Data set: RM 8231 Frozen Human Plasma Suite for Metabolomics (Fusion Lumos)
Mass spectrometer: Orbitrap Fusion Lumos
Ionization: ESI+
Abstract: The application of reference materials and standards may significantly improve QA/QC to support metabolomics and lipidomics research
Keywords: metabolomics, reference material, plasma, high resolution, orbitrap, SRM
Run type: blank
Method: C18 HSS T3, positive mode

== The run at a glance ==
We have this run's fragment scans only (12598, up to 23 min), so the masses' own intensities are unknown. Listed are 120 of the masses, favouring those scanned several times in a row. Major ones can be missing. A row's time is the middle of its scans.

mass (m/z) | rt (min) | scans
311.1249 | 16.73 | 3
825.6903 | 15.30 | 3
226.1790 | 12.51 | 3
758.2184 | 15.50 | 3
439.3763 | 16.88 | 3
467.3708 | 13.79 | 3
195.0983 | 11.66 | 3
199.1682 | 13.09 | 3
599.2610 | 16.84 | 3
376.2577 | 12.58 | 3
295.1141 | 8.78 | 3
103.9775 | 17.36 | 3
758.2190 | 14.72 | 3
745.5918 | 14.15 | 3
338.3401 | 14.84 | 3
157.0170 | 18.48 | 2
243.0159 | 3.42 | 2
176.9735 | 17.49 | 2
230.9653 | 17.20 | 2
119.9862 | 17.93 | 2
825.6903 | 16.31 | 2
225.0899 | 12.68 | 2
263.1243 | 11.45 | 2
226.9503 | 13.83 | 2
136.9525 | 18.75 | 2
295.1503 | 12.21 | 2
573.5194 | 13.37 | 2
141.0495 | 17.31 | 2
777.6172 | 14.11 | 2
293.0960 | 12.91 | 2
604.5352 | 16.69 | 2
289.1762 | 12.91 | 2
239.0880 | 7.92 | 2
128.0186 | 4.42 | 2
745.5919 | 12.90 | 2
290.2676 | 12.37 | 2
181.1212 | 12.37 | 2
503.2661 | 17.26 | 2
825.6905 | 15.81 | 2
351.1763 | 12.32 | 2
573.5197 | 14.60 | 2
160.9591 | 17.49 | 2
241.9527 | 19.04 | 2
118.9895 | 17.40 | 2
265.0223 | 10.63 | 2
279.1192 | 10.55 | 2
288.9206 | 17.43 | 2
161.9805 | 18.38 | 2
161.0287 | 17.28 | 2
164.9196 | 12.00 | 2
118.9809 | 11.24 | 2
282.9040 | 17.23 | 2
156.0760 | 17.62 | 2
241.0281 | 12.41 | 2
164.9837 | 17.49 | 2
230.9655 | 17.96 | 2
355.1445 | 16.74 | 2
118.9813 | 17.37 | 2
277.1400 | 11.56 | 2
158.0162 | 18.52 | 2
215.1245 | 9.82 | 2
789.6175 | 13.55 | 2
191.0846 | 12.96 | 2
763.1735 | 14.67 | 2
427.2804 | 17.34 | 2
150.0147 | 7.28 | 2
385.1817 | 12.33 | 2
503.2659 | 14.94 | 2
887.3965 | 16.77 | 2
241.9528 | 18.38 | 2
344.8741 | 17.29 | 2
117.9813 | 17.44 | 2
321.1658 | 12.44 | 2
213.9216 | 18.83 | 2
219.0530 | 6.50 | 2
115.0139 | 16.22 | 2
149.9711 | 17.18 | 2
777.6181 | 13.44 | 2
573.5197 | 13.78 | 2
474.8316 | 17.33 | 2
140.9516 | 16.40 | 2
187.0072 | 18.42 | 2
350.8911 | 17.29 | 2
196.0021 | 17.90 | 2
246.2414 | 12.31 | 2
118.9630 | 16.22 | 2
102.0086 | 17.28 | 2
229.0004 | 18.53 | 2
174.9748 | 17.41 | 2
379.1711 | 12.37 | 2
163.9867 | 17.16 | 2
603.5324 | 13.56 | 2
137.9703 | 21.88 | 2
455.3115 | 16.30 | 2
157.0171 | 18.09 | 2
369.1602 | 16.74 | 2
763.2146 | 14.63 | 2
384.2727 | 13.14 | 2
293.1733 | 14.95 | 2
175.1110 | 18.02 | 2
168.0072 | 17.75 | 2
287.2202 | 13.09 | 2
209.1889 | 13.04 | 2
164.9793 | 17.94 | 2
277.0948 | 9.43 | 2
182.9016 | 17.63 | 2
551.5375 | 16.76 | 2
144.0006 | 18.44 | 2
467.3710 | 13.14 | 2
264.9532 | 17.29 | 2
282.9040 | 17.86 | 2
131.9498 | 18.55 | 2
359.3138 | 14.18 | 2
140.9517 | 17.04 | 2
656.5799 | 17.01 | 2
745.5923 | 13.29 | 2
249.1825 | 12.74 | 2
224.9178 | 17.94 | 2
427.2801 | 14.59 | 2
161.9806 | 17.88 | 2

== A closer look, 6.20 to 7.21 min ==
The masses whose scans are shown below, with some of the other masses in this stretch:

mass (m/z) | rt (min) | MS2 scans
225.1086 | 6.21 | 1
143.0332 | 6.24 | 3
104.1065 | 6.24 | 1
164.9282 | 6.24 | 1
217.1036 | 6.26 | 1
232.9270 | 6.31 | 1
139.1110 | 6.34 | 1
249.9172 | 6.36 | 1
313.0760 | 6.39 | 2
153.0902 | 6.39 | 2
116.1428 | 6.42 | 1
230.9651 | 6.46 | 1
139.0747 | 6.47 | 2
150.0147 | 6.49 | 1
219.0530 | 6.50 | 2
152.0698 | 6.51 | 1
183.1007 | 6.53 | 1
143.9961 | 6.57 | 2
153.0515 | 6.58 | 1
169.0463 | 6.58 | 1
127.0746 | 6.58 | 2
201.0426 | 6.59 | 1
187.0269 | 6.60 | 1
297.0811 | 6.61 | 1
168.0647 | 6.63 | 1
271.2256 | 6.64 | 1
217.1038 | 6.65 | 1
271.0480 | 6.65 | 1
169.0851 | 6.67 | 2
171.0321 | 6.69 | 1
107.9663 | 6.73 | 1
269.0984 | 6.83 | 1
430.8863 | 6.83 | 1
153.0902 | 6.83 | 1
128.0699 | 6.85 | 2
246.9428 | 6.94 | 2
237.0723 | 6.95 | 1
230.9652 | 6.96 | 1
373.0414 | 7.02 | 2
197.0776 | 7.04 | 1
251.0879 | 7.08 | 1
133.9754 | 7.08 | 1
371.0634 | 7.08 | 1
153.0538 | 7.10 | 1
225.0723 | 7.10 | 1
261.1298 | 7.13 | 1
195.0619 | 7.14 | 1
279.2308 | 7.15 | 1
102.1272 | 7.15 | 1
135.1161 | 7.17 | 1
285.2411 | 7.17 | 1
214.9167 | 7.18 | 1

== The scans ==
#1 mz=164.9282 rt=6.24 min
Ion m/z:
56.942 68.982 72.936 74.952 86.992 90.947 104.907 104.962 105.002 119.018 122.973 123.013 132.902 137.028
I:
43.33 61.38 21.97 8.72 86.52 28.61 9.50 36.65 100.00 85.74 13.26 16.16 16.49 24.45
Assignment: Neutral losses: CH4O to 132.902. Formula: undetermined. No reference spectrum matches.

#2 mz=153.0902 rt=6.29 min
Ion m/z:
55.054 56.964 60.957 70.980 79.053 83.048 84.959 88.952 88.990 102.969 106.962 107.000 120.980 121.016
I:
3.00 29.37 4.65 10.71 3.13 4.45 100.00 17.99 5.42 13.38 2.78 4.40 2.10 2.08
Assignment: Best ion formula, uncertain: C9H13O2+. This spectrum alone may not be enough to confirm it. Some main peaks are unassigned, so the spectrum may be mixed.

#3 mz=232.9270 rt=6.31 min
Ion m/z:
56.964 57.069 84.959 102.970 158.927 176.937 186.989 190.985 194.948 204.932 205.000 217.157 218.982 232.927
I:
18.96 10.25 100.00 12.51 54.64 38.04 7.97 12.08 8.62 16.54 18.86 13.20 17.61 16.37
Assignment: Neutral losses: CO to 204.932, C2H2O3 to 158.927. Formula: undetermined. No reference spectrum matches.

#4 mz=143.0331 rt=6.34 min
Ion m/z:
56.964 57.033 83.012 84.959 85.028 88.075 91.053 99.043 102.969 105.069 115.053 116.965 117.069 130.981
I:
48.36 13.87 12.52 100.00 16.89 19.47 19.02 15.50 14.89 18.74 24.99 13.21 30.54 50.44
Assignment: Best ion formula, uncertain: C6H7O4+. Some main peaks are unassigned, so the spectrum may be mixed.

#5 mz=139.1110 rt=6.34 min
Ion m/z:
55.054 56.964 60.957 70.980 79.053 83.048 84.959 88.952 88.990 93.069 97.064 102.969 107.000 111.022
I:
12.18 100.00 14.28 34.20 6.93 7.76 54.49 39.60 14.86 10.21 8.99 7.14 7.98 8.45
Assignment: Best ion formula, uncertain: C9H15O+. May be an in-source fragment. Some main peaks are unassigned, so the spectrum may be mixed.

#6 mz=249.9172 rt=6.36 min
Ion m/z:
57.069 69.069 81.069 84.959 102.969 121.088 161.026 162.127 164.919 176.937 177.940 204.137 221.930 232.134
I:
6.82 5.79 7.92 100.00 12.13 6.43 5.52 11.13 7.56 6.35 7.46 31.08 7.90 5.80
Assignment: Formula: undetermined. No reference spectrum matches.

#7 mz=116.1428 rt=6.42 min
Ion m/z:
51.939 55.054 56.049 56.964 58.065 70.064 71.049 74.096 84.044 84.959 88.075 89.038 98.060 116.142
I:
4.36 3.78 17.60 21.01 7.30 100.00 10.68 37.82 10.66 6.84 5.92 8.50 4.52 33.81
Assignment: Best ion formula, uncertain: C7H18N+.

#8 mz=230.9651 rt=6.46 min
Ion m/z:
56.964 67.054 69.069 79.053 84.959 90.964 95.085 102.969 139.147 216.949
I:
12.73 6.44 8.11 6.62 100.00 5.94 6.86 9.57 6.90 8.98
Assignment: Reads as inorganic or metal-containing ion. Confidence 0.80.

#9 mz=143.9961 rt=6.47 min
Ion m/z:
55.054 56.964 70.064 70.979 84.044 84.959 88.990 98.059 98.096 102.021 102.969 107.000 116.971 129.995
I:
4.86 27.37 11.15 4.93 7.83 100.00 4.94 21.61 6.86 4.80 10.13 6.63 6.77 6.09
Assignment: Formula: undetermined. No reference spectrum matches.

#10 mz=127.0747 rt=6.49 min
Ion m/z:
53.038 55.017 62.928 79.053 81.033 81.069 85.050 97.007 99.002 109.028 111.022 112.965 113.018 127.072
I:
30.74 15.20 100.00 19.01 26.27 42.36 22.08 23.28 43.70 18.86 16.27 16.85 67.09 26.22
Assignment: C7H11O2+; most likely C7H10O2 as [M+H]+. No structure assigned. Some main peaks are unassigned, so the spectrum may be mixed.

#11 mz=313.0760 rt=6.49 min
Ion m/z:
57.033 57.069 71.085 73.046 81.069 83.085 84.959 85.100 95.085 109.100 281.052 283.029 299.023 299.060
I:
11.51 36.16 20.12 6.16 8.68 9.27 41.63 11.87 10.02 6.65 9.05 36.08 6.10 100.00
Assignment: By mass alone: 109.100 C8H13+, 95.085 C7H11+, 85.100 C6H13+, 83.085 C6H11+, 81.069 C6H9+, 71.085 C5H11+, 57.069 C4H9+, 57.033 C3H5O+. Formula: undetermined. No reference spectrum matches.

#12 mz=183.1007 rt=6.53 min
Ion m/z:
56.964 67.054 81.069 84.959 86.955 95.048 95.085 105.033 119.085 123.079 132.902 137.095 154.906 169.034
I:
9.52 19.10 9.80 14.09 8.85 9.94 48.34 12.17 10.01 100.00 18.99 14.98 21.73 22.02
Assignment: C10H15O3+; most likely C10H14O3 as [M+H]+. No structure assigned. Confidence 0.77.
Peak formulas, by exact mass:
- 137.095 C9H13O+
- 123.079 C8H11O+
- 119.085 C9H11+
- 105.033 C7H5O+
- 95.085 C7H11+
- 95.048 C6H7O+
- 81.069 C6H9+
- 67.054 C5H7+

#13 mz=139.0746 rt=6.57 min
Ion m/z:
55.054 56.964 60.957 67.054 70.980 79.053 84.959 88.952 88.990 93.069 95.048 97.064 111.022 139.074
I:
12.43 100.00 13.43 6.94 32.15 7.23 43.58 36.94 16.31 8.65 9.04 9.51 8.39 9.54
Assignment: Best ion formula, uncertain: C8H11O2+. This spectrum alone may not be enough to confirm it. Some main peaks are unassigned, so the spectrum may be mixed.

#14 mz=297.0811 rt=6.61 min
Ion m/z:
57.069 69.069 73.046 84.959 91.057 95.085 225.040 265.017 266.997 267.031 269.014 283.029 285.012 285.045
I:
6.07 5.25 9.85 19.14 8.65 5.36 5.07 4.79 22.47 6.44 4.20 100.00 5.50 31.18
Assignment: By mass alone: 95.085 C7H11+, 69.069 C5H9+, 57.069 C4H9+. Formula: undetermined. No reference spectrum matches.

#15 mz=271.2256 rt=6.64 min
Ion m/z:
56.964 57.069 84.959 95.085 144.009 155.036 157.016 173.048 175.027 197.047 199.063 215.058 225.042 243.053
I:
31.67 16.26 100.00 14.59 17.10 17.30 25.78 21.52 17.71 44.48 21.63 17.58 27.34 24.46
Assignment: Best ion formula, uncertain: C16H31O3+. This spectrum alone may not be enough to confirm it. Some main peaks are unassigned, so the spectrum may be mixed.

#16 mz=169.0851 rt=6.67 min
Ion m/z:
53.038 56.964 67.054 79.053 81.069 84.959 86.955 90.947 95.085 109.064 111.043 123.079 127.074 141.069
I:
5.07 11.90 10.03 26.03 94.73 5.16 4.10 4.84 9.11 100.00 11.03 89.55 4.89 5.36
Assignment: C9H13O3+; most likely C9H12O3 as [M+H]+. No structure assigned. Confidence 0.86.
Ranked candidates for C9H12O3 [M+H]+:
- 18% 3-methyl-2-(3-oxobutyl)-2H-furan-5-one, CC(=O)CCC1OC(=O)C=C1C
- 14% 3,5-dimethyl-5-(2-oxopropyl)furan-2-one, CC(=O)CC1(C)C=C(C)C(=O)O1
- 7% CC(=O)CCC1=C(C)COC1=O (in silico)
- 3% CC(=O)CC1OC(=O)C(C)=C1C (in silico)
- 58% other
Peak formulas, by exact mass:
- 127.074 C7H11O2+
- 123.079 C8H11O+
- 111.043 C6H7O2+
- 109.064 C7H9O+
- 95.085 C7H11+
- 81.069 C6H9+
- 79.053 C6H7+
- 67.054 C5H7+
- 53.038 C4H5+

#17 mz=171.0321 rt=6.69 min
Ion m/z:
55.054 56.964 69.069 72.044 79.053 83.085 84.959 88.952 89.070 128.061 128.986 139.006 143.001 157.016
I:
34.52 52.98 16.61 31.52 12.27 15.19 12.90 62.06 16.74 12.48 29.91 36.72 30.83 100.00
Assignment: Neutral losses: C2H4 to 143.001, CH4O to 139.006, C3H6 to 128.986. By mass alone: 79.053 C6H7+, 55.054 C4H7+. Formula: undetermined. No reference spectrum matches.

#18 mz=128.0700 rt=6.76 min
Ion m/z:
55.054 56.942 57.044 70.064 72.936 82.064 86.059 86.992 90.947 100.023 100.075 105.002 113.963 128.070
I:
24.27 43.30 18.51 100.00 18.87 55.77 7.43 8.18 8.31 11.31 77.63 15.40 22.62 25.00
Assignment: Neutral losses: CO to 100.075, CH2O2 to 82.064. Tentative formulas, best first: C6H10NO2+, score 0.81. The first would be C6H9NO2 as [M+H]+. If C6H10NO2+: fragments: 100.075 C5H10NO+, 86.059 C4H8NO+, 82.064 C5H8N+, 70.064 C4H8N+, 55.054 C4H7+. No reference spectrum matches.

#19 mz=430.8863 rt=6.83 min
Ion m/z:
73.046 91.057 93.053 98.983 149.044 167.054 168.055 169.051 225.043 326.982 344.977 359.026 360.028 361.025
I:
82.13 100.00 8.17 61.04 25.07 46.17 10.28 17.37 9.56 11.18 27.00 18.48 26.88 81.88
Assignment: By mass alone: 93.053 C3H9O3+. Formula: undetermined. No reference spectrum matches.

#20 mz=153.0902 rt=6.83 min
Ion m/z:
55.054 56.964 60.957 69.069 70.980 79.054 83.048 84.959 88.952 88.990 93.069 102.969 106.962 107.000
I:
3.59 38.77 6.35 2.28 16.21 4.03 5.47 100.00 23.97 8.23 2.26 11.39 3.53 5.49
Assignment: C9H13O2+; most likely C9H12O2 as [M+H]+. No structure assigned. Some main peaks are unassigned, so the spectrum may be mixed.

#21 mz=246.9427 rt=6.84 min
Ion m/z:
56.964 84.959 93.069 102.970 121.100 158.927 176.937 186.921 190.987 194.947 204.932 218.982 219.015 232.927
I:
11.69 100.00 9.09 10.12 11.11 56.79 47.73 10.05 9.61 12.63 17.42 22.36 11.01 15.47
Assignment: Reads as inorganic or metal-containing ion. Confidence 0.80.

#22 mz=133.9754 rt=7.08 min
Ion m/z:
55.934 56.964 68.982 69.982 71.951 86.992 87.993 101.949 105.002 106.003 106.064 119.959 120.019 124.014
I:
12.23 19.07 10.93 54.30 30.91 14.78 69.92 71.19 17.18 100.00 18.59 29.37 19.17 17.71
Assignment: Neutral losses: CH4O to 101.949. Formula: undetermined. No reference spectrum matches.

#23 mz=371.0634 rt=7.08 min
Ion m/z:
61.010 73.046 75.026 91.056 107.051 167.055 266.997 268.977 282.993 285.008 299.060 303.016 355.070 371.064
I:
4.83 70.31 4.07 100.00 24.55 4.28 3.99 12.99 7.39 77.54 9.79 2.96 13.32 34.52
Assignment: Reads as siloxane background ion. Confidence 0.95.

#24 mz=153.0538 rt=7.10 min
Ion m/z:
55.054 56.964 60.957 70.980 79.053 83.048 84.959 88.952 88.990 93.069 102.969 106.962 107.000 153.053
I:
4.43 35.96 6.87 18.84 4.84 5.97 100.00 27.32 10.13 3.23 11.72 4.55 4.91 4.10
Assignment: Best ion formula, uncertain: C8H9O3+. Some main peaks are unassigned, so the spectrum may be mixed.

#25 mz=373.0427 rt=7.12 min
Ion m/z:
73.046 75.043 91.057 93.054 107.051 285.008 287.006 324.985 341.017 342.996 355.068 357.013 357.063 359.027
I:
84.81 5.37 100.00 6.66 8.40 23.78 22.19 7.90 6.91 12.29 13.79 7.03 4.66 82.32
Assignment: Reads as siloxane background ion. Confidence 0.95.

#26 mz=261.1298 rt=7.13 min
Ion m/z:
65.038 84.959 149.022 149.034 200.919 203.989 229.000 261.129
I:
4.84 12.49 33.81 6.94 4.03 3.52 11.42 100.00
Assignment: Best ion formula, uncertain: C10H22NaO6+. This ion alone may not settle the call.

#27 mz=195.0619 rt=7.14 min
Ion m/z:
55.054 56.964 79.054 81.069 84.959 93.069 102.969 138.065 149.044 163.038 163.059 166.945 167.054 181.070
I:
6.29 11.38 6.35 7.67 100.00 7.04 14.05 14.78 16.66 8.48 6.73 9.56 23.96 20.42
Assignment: By mass alone: 138.065 C6H8N3O+, 93.069 C7H9+, 81.069 C6H9+, 79.054 C6H7+, 55.054 C4H7+. Formula: undetermined. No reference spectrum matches.

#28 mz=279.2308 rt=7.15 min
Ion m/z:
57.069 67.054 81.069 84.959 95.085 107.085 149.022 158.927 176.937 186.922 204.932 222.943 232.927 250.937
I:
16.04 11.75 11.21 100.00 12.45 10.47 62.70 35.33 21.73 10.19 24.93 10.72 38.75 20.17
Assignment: Best ion formula, uncertain: C18H31O2+. Some main peaks are unassigned, so the spectrum may be mixed.

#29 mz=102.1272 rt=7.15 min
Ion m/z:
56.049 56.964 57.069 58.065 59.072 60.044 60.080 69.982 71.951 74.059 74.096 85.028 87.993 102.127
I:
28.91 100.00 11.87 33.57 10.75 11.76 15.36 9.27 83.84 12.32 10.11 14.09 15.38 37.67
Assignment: Best ion formula, uncertain: C6H16N+.

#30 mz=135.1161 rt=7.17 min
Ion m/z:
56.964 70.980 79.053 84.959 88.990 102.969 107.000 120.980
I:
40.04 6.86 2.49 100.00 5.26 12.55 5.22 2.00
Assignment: Best ion formula, uncertain: C10H15+. This ion alone may not settle the call. Some main peaks are unassigned, so the spectrum may be mixed.

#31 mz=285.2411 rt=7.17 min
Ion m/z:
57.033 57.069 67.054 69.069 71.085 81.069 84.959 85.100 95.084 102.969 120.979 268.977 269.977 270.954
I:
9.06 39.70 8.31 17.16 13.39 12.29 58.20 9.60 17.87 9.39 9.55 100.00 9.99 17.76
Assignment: Ion formula C17H33O3+; adduct and structure open.

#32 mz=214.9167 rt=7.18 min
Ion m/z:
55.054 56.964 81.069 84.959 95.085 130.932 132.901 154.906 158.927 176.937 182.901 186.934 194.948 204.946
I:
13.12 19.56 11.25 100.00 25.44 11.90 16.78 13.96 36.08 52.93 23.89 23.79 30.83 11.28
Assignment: Best ion formula, uncertain: C5HClNaO4S+. Some main peaks are unassigned, so the spectrum may be mixed.

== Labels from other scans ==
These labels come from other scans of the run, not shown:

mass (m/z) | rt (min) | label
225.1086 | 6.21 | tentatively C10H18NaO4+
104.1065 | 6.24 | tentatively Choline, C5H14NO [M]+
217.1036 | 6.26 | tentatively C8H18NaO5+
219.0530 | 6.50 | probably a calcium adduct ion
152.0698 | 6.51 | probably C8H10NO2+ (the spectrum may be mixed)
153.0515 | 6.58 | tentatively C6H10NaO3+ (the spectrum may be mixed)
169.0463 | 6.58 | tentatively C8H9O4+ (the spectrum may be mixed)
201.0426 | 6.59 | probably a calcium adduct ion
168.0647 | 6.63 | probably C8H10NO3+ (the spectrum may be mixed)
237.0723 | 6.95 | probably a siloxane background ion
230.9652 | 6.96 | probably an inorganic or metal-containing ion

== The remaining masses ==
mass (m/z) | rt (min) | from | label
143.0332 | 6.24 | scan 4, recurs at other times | tentatively C6H7O4+ (the spectrum may be mixed) (perhaps background, or a peak's tail)
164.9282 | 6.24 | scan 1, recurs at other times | unlabelled (perhaps background, or a peak's tail)
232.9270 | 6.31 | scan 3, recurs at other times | unlabelled (perhaps background, or a peak's tail)
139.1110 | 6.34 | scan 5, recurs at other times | tentatively C9H15O+ (the spectrum may be mixed) (perhaps background, or a peak's tail)
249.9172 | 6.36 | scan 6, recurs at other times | unlabelled (perhaps background, or a peak's tail)
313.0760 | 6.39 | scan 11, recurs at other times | unlabelled (perhaps background, or a peak's tail)
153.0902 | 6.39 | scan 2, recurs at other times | tentatively C9H13O2+ (the spectrum may be mixed) (perhaps background, or a peak's tail)
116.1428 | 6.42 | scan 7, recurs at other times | tentatively C7H18N+ (perhaps background, or a peak's tail)
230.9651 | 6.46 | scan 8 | probably an inorganic or metal-containing ion
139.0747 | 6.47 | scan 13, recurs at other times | tentatively C8H11O2+ (the spectrum may be mixed) (perhaps background, or a peak's tail)
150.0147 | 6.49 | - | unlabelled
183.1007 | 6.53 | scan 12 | probably C10H14O3 [M+H]+
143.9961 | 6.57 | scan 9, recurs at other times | unlabelled (perhaps background, or a peak's tail)
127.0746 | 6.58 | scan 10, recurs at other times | probably C7H10O2 [M+H]+ (the spectrum may be mixed) (perhaps background, or a peak's tail)
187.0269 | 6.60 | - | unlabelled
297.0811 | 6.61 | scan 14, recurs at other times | unlabelled (perhaps background, or a peak's tail)
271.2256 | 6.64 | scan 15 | tentatively C16H31O3+ (the spectrum may be mixed)
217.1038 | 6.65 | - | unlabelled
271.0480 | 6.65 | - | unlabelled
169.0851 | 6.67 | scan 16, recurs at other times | probably C9H12O3 [M+H]+ (perhaps background, or a peak's tail)
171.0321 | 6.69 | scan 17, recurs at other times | unlabelled (perhaps background, or a peak's tail)
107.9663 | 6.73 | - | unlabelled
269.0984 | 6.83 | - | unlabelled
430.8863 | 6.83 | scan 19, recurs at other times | unlabelled (perhaps background, or a peak's tail)
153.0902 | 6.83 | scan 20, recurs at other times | probably C9H12O2 [M+H]+ (the spectrum may be mixed) (perhaps background, or a peak's tail)
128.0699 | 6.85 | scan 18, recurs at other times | unlabelled (perhaps background, or a peak's tail)
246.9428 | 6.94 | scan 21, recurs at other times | probably an inorganic or metal-containing ion (perhaps background, or a peak's tail)
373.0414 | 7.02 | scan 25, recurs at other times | probably a siloxane background ion (perhaps background, or a peak's tail)
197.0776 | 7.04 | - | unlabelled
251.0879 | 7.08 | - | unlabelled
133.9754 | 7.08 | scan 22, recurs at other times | unlabelled (perhaps background, or a peak's tail)
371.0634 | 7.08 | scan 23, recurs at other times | probably a siloxane background ion (perhaps background, or a peak's tail)
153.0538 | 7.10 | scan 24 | tentatively C8H9O3+ (the spectrum may be mixed)
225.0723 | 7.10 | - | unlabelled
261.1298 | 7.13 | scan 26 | tentatively C10H22NaO6+
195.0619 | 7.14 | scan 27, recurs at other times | unlabelled (perhaps background, or a peak's tail)
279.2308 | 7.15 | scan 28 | tentatively C18H31O2+ (the spectrum may be mixed)
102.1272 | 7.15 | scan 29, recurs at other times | tentatively C6H16N+ (perhaps background, or a peak's tail)
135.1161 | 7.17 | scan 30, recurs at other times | tentatively C10H15+ (the spectrum may be mixed) (perhaps background, or a peak's tail)
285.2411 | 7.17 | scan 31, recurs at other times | probably C17H33O3+ (perhaps background, or a peak's tail)
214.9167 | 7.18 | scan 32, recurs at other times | tentatively C5HClNaO4S+ (the spectrum may be mixed) (perhaps background, or a peak's tail)